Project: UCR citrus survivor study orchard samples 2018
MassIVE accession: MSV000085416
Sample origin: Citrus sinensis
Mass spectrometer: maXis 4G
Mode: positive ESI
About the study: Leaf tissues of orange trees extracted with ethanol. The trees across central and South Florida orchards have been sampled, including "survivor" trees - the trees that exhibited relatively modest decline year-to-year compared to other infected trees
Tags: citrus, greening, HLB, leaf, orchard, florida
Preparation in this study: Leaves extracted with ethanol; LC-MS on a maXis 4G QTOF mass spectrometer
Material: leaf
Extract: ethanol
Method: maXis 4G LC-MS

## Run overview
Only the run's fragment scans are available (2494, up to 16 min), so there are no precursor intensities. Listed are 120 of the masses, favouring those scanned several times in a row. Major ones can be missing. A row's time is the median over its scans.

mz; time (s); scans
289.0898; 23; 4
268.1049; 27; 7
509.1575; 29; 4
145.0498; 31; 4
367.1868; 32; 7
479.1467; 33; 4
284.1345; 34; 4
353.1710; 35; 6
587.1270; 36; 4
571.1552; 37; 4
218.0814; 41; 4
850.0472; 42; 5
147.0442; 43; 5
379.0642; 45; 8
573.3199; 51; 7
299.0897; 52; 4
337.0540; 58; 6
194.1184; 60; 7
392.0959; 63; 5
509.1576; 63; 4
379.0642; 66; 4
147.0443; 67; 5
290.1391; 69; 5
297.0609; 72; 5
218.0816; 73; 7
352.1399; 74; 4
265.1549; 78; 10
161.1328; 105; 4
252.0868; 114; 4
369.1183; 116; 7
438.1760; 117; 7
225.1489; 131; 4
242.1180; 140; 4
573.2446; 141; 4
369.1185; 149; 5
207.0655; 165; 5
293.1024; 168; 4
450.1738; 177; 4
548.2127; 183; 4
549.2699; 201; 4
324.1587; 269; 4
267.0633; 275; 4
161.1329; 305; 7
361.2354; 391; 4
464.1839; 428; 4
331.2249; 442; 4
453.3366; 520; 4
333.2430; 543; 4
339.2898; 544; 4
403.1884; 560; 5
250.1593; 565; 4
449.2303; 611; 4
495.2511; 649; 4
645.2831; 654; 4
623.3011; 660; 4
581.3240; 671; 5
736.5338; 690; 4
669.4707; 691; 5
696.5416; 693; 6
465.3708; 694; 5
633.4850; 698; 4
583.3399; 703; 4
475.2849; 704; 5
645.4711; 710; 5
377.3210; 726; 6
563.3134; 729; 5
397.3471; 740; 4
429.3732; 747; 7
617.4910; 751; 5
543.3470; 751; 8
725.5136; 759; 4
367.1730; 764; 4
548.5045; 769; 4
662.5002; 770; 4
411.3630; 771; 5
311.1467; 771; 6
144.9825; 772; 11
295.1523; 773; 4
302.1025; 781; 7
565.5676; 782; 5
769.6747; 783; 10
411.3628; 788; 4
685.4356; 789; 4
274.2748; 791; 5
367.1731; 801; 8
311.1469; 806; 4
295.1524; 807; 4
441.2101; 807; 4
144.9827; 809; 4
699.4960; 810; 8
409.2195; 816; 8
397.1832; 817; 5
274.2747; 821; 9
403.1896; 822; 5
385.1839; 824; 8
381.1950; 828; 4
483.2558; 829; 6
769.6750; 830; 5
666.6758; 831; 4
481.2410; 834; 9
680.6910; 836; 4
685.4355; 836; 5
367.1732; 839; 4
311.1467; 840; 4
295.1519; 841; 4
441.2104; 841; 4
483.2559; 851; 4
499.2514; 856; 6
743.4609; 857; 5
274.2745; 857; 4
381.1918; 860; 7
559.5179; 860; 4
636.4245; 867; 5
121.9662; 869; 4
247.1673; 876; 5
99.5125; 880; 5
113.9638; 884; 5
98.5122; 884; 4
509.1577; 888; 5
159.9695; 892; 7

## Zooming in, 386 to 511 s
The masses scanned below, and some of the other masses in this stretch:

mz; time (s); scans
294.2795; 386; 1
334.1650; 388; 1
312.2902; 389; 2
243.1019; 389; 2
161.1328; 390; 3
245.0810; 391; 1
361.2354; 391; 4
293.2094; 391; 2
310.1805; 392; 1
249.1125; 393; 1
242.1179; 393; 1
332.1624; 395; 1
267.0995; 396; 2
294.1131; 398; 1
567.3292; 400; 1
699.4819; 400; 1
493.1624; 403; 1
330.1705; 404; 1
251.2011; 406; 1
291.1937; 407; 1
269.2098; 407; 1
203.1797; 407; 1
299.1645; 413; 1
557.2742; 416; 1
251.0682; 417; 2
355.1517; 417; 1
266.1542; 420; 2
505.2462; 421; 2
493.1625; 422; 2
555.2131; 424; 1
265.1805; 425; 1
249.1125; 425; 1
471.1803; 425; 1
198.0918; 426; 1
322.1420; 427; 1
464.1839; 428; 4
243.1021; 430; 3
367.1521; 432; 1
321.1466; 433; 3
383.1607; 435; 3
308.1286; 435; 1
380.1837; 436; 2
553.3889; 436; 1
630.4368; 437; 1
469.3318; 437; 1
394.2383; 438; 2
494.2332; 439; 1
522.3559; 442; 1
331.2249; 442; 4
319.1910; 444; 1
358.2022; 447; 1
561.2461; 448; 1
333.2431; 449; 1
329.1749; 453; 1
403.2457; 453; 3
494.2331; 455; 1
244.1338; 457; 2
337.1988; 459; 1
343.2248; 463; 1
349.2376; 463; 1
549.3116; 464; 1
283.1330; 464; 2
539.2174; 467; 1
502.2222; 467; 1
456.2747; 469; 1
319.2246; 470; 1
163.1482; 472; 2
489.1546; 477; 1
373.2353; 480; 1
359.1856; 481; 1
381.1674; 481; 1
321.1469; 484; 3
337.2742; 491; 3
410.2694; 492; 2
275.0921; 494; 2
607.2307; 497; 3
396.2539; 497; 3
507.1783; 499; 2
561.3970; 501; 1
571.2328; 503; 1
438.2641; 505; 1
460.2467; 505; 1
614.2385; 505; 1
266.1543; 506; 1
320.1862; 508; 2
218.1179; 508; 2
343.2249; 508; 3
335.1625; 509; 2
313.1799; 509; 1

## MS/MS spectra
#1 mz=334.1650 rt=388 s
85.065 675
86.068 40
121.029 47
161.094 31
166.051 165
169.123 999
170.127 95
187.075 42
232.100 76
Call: Ion formula C18H24NO5+; adduct and structure open. Confidence 0.99. Likely class: Benzene and substituted derivatives.
Assigned peaks:
85.065 = C5H9O+
121.029 = C7H5O2+
169.123 = C10H17O2+ (loss of C8H7NO3)
187.075 = C12H11O2+ (loss of C6H13NO3)

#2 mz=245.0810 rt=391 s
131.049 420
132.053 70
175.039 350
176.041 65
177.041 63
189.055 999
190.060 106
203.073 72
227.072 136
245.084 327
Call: Ion C14H13O4+, likely [M+H]+ of C14H12O4; structure open. Confidence 0.72. Likely class: Coumarins and derivatives.
Assigned peaks:
131.049 = C9H7O+ (loss of C5H6O3)
175.039 = C10H7O3+ (loss of C4H6O)
189.055 = C11H9O3+ (loss of C3H4O)
245.084 = C14H13O4+ precursor

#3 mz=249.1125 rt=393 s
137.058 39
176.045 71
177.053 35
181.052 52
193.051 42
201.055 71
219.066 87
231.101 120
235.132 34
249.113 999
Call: Ion formula C14H17O4+; adduct and structure open. A better scan would help confirm this.

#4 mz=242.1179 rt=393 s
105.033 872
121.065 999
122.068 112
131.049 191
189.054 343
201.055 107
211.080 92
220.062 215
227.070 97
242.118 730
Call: Ion formula C15H16NO2+; adduct and structure open. Confidence 1.00.
Assigned peaks:
105.033 = C7H5O+ (loss of C8H11NO)
121.065 = C8H9O+ (loss of C7H7NO)
131.049 = C9H7O+ (loss of C6H9NO)
242.118 = C15H16NO2+ precursor

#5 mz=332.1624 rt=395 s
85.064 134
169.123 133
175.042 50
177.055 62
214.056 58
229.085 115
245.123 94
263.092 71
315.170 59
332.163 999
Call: Ion formula C20H23NNaO2+; adduct and structure open. Another ion of the same compound would help confirm this.

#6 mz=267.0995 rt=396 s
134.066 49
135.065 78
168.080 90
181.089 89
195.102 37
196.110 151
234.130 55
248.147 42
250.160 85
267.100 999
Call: Tentative composition C15H16NaO3+.

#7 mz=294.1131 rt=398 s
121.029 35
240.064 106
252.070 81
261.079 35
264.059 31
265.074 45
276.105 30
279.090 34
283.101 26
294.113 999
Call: Tentative composition C18H16NO3+.

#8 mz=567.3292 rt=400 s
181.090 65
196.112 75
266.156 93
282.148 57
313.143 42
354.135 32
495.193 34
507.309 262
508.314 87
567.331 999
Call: Tentative composition C32H48NaO7+. A better scan would help confirm this.

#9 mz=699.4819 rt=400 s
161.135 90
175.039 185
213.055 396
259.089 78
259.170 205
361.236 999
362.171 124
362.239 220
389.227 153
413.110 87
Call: Tentative composition C40H68NaO8+. A better scan would help confirm this. Confidence 0.83.
Assigned peaks:
175.039 = C10H7O3+
213.055 = C13H9O3+
259.170 = C17H23O2+
361.236 = C20H34NaO4+
362.171 = C18H27NaO6+•

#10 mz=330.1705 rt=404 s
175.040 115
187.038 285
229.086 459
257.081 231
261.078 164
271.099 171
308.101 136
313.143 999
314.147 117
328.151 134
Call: Ion C19H24NO4+, likely [M+NH4]+ of C19H20O4; structure open. Confidence 0.80.
Assigned peaks:
229.086 = C14H13O3+ (loss of C5H11NO)
257.081 = C15H13O4+ (loss of C4H11N)
313.143 = C19H21O4+ (loss of NH3)

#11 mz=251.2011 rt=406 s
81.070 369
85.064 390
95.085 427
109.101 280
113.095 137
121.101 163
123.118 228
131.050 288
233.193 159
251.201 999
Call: Ion formula C16H27O2+; adduct and structure open. Confidence 1.00.
Assigned peaks:
81.070 = C6H9+ (loss of C10H18O2)
85.064 = C5H9O+ (loss of C11H18O)
95.085 = C7H11+ (loss of C9H16O2)
109.101 = C8H13+ (loss of C8H14O2)
113.095 = C7H13O+ (loss of C9H14O)
121.101 = C9H13+ (loss of C7H14O2)
123.118 = C9H15+ (loss of C7H12O2)
251.201 = C16H27O2+ precursor

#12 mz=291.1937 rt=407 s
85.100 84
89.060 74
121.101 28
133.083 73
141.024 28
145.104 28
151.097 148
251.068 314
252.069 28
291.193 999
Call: Low-mass fragments fit 121.101 C9H13+, 89.060 C4H9O2+.

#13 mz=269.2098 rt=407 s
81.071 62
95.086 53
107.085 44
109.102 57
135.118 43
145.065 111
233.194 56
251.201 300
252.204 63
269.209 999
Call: Low-mass fragments fit 95.086 C7H11+.

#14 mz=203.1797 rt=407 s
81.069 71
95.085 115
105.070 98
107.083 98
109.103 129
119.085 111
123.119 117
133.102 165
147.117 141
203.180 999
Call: Ion formula C15H23+; adduct and structure open. A better scan would help confirm this.

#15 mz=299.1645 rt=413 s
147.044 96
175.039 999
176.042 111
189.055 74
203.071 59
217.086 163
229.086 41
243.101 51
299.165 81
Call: C19H22O3, seen as [M+H]+. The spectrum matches 8-geranylumbelliferone, CC(C)=CCCC(C)=CCc1c(O)ccc2ccc(=O)oc12 (MSI level 2). Could also be ostruthin (CC(C)=CCCC(C)=CCc1cc2ccc(=O)oc2cc1O). Belongs to Lipids and lipid-like molecules > Prenol lipids.
Assigned peaks:
147.044 = C9H7O2+ (loss of C10H16O)
175.039 = C10H7O3+ (loss of C9H16)
189.055 = C11H9O3+ (loss of C8H14)
203.071 = C12H11O3+ (loss of C7H12)
217.086 = C13H13O3+ (loss of C6H10)
229.086 = C14H13O3+ (loss of C5H10)
243.101 = C15H15O3+ (loss of C4H8)
299.165 = C19H23O3+ precursor

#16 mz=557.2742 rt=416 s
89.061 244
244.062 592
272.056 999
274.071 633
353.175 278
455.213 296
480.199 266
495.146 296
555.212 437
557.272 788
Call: Tentative composition C31H41O9+. A better scan would help confirm this. Some main peaks are unassigned, so the spectrum may be mixed.

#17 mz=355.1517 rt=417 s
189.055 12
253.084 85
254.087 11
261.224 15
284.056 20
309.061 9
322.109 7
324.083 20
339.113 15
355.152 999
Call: Tentative composition C19H24NaO5+. Confidence 0.51.
Assigned peaks:
189.055 = C11H9O3+ (loss of C8H15NaO2)
253.084 = C14H14NaO3+ (loss of C5H10O2)
355.152 = C19H24NaO5+ precursor

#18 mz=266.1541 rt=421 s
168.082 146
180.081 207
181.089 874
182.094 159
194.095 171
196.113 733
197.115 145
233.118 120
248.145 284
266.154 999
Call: Ion C18H20NO+, likely [M+H]+ of C18H19NO; structure open. A better scan would help confirm this. Confidence 0.81.
Assigned peaks:
168.082 = C12H10N+ (loss of C6H10O)
180.081 = C13H10N+ (loss of C5H10O)
181.089 = C13H11N+•
196.113 = C14H14N+ (loss of C4H6O)
266.154 = C18H20NO+ precursor

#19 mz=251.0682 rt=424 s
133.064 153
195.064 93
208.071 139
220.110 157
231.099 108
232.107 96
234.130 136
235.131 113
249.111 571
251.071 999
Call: No annotation.

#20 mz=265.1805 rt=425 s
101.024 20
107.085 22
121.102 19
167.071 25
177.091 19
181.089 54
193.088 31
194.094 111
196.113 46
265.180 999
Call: Ion C16H25O3+, likely [M+H]+ of C16H24O3; structure open. Confidence 0.98.
Assigned peaks:
101.024 = C4H5O3+ (loss of C12H20)
107.085 = C8H11+ (loss of C8H14O3)
121.102 = C9H13+ (loss of C7H12O3)
167.071 = C9H11O3+ (loss of C7H14)
177.091 = C11H13O2+ (loss of C5H12O)
194.094 = C11H14O3+•
265.180 = C16H25O3+ precursor

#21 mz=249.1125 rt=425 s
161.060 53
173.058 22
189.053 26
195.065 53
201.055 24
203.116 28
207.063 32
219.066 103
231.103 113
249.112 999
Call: Ion formula C14H17O4+; adduct and structure open.

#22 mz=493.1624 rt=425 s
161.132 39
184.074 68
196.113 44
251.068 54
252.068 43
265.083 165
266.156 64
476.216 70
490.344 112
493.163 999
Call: Low-mass fragments fit 161.132 C12H17+.

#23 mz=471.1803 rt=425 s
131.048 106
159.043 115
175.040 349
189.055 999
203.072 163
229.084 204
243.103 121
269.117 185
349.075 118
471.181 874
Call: Tentative composition C29H27O6+. A better scan would help confirm this.

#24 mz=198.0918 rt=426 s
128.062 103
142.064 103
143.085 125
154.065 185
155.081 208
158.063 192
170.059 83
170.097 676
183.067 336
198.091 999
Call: Tentative composition C13H12NO+. This spectrum alone may not be enough to confirm it. Confidence 0.84.
Assigned peaks:
128.062 = C10H8+•
154.065 = C11H8N+ (loss of C2H4O)
170.059 = C11H8NO+ (loss of C2H4)
170.097 = C12H12N+ (loss of CO)
183.067 = C12H9NO+•
198.091 = C13H12NO+ precursor

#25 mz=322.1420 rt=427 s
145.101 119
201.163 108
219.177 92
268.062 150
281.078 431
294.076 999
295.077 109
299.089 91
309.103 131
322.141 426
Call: Low-mass fragments fit 145.101 C11H13+.

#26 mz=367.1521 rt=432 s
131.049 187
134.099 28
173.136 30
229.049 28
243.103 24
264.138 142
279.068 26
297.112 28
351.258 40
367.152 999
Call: Tentative composition C20H24NaO5+.

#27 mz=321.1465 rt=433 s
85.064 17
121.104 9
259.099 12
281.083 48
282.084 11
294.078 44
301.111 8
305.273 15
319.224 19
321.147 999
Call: Ion formula C19H22NaO3+; adduct and structure open. Another ion of the same compound would help confirm this.

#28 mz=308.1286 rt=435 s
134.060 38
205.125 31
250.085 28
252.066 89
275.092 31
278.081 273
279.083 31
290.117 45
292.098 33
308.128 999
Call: Tentative composition C19H18NO3+. A better scan would help confirm this. Confidence 0.84.
Structure candidates for C19H17NO3 [M+H]+, most likely first:
Noracronycine, Cn1c2ccccc2c(=O)c2c(O)cc3c(c21)C=CC(C)(C)O3 18%
2-[2-(2,5-dimethoxyphenyl)pyran-4-yl]-3-methylpyridine, COc1ccc(OC)c(C2=CC(c3ncccc3C)=C=CO2)c1 4%
other 78%
Assigned peaks:
134.060 = C8H8NO+ (loss of C11H10O2)
252.066 = C15H10NO3+ (loss of C4H8)
278.081 = C17H12NO3+ (loss of C2H6)
292.098 = C18H14NO3+ (loss of CH4)
308.128 = C19H18NO3+ precursor

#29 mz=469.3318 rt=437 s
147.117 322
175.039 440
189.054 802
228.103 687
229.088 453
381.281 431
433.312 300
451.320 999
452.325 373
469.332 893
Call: Ion formula C30H45O4+; adduct and structure open. Confidence 1.00.
Assigned peaks:
147.117 = C11H15+
175.039 = C10H7O3+
189.054 = C11H9O3+
433.312 = C30H41O2+ (loss of 2 H2O)
451.320 = C30H43O3+ (loss of H2O)
469.332 = C30H45O4+ precursor

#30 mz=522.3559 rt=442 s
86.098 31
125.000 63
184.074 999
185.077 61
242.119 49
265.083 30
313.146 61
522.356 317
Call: Ion formula C26H53NO7P+; adduct and structure open. Confidence 1.00. Likely class: Glycerophospholipids.
Assigned peaks:
125.000 = C2H6O4P+
184.074 = C5H15NO4P+
242.119 = C15H16NO2+
522.356 = C26H53NO7P+ precursor

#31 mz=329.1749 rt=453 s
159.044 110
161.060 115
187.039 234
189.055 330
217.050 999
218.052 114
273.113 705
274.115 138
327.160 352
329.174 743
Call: Ion C20H25O4+, likely [M+H]+ of C20H24O4; structure open. Confidence 0.99.
Assigned peaks:
159.044 = C10H7O2+ (loss of C10H18O2)
161.060 = C10H9O2+ (loss of C10H16O2)
187.039 = C11H7O3+ (loss of C9H18O)
189.055 = C11H9O3+ (loss of C9H16O)
217.050 = C12H9O4+ (loss of C8H16)
273.113 = C16H17O4+ (loss of C4H8)
329.174 = C20H25O4+ precursor

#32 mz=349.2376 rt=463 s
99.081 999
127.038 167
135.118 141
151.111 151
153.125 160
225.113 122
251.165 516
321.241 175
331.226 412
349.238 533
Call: Ion formula C21H33O4+; adduct and structure open. Confidence 0.99.
Assigned peaks:
99.081 = C6H11O+
135.118 = C10H15+
225.113 = C12H17O4+ (loss of C9H16)
251.165 = C15H23O3+ (loss of C6H10O)
331.226 = C21H31O3+ (loss of H2O)
349.238 = C21H33O4+ precursor

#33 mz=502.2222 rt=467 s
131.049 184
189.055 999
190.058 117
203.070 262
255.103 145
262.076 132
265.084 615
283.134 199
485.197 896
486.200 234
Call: Ion C30H32NO6+, likely [M+NH4]+ of C30H28O6; structure open. Confidence 0.99. Likely class: Coumarins and derivatives.
Assigned peaks:
131.049 = C9H7O+
189.055 = C11H9O3+
203.070 = C12H11O3+
255.103 = C16H15O3+
485.197 = C30H29O6+ (loss of NH3)

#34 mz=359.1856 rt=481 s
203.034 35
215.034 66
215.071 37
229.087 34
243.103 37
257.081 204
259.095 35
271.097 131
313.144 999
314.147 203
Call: Ion C21H27O5+, likely [M+H]+ of C21H26O5; structure open. Confidence 0.97. Likely class: Coumarins and derivatives.
Assigned peaks:
215.034 = C12H7O4+ (loss of C9H20O)
257.081 = C15H13O4+ (loss of C6H14O)
271.097 = C16H15O4+ (loss of C5H12O)
313.144 = C19H21O4+ (loss of C2H6O)

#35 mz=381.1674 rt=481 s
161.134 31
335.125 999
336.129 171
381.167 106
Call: Appears at about the same time as scan 34, and the two masses fit one molecule, C21H26O5, as [M+H]+ there and [M+Na]+ here. The ion is then C21H26NaO5+.
Assigned peaks:
335.125 = C19H20NaO4+ (loss of C2H6O)
381.167 = C21H26NaO5+ precursor

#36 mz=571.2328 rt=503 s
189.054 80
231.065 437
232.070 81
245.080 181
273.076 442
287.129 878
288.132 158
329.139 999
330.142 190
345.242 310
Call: Ranked ion formulas (unconfirmed): C26H39N2O10S+ 0.11.

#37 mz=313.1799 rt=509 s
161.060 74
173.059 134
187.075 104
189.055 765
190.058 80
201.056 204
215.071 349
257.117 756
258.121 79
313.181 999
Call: Ion C20H25O3+, likely [M+H]+ of C20H24O3; structure open. Confidence 0.96.
Assigned peaks:
161.060 = C10H9O2+ (loss of C10H16O)
173.059 = C11H9O2+ (loss of C9H16O)
189.055 = C11H9O3+ (loss of C9H16)
201.056 = C12H9O3+ (loss of C8H16)
215.071 = C13H11O3+ (loss of C7H14)
257.117 = C16H17O3+ (loss of C4H8)
313.181 = C20H25O3+ precursor

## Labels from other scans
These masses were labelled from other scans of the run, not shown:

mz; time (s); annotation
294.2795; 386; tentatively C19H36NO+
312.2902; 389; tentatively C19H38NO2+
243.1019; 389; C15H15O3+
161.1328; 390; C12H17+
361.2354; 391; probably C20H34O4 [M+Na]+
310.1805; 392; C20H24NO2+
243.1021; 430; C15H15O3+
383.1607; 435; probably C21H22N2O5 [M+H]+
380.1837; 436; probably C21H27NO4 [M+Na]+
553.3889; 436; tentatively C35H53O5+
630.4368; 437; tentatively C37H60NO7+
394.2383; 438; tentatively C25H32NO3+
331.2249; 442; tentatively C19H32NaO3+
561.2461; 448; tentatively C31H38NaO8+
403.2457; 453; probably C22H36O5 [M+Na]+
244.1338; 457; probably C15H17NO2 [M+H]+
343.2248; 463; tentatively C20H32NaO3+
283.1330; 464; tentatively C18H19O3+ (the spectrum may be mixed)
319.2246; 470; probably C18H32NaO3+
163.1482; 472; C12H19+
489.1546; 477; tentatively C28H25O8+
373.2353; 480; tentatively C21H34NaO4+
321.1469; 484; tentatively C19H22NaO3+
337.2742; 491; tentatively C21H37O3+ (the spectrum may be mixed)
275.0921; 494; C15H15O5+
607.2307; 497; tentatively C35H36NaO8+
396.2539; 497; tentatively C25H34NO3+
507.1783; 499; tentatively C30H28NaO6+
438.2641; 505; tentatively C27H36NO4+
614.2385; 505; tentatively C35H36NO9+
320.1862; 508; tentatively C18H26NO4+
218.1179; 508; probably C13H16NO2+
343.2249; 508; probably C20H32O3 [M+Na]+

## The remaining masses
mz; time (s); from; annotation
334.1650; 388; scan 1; C18H24NO5+
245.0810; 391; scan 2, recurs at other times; probably C14H12O4 [M+H]+ (perhaps background, or a peak's tail)
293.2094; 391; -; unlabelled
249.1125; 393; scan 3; probably C14H17O4+
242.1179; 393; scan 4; C15H16NO2+
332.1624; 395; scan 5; probably C20H23NNaO2+
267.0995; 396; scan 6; tentatively C15H16NaO3+
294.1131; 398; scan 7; tentatively C18H16NO3+
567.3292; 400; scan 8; tentatively C32H48NaO7+
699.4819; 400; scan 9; tentatively C40H68NaO8+
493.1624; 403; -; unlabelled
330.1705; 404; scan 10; probably C19H20O4 [M+NH4]+
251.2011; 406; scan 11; C16H27O2+
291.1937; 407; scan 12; unlabelled
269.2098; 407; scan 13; unlabelled
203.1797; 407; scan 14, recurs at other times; probably C15H23+ (perhaps background, or a peak's tail)
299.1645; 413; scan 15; putatively 8-geranylumbelliferone or an isomer, C19H22O3 [M+H]+
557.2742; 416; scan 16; tentatively C31H41O9+ (the spectrum may be mixed)
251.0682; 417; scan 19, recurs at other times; unlabelled (perhaps background, or a peak's tail)
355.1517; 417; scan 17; tentatively C19H24NaO5+
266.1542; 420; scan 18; probably C18H19NO [M+H]+
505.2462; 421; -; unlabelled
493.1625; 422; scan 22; unlabelled
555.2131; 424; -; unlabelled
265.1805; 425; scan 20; probably C16H24O3 [M+H]+
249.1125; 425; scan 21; probably C14H17O4+
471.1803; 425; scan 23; tentatively C29H27O6+
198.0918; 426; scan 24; tentatively C13H12NO+
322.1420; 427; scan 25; unlabelled
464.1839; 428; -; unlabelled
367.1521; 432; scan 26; tentatively C20H24NaO5+
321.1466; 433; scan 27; probably C19H22NaO3+
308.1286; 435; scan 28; tentatively C19H18NO3+
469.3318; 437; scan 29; C30H45O4+
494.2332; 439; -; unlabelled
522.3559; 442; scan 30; C26H53NO7P+
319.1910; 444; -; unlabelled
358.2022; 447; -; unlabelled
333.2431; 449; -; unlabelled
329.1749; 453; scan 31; probably C20H24O4 [M+H]+
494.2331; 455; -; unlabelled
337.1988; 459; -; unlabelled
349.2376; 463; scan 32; C21H33O4+
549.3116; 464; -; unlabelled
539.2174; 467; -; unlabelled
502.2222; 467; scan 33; probably C30H28O6 [M+NH4]+
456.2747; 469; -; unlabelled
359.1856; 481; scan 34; probably C21H26O5 [M+H]+
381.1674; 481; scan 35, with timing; probably [M+Na]+ of the molecule that gives 359.1856 (C21H26O5)
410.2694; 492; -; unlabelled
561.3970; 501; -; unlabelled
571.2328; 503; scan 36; unlabelled
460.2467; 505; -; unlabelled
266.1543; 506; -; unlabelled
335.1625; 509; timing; probably [M+Na]+ of the molecule that gives 313.1799 (C20H24O3)
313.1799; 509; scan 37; probably C20H24O3 [M+H]+

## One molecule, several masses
- At 481 s, 2 masses probably come from one molecule, C21H26O5: 359.1856 [M+H]+ and 381.1674 [M+Na]+.
- At 509 s, 2 masses probably come from one molecule, C20H24O3: 313.1799 [M+H]+ and 335.1625 [M+Na]+.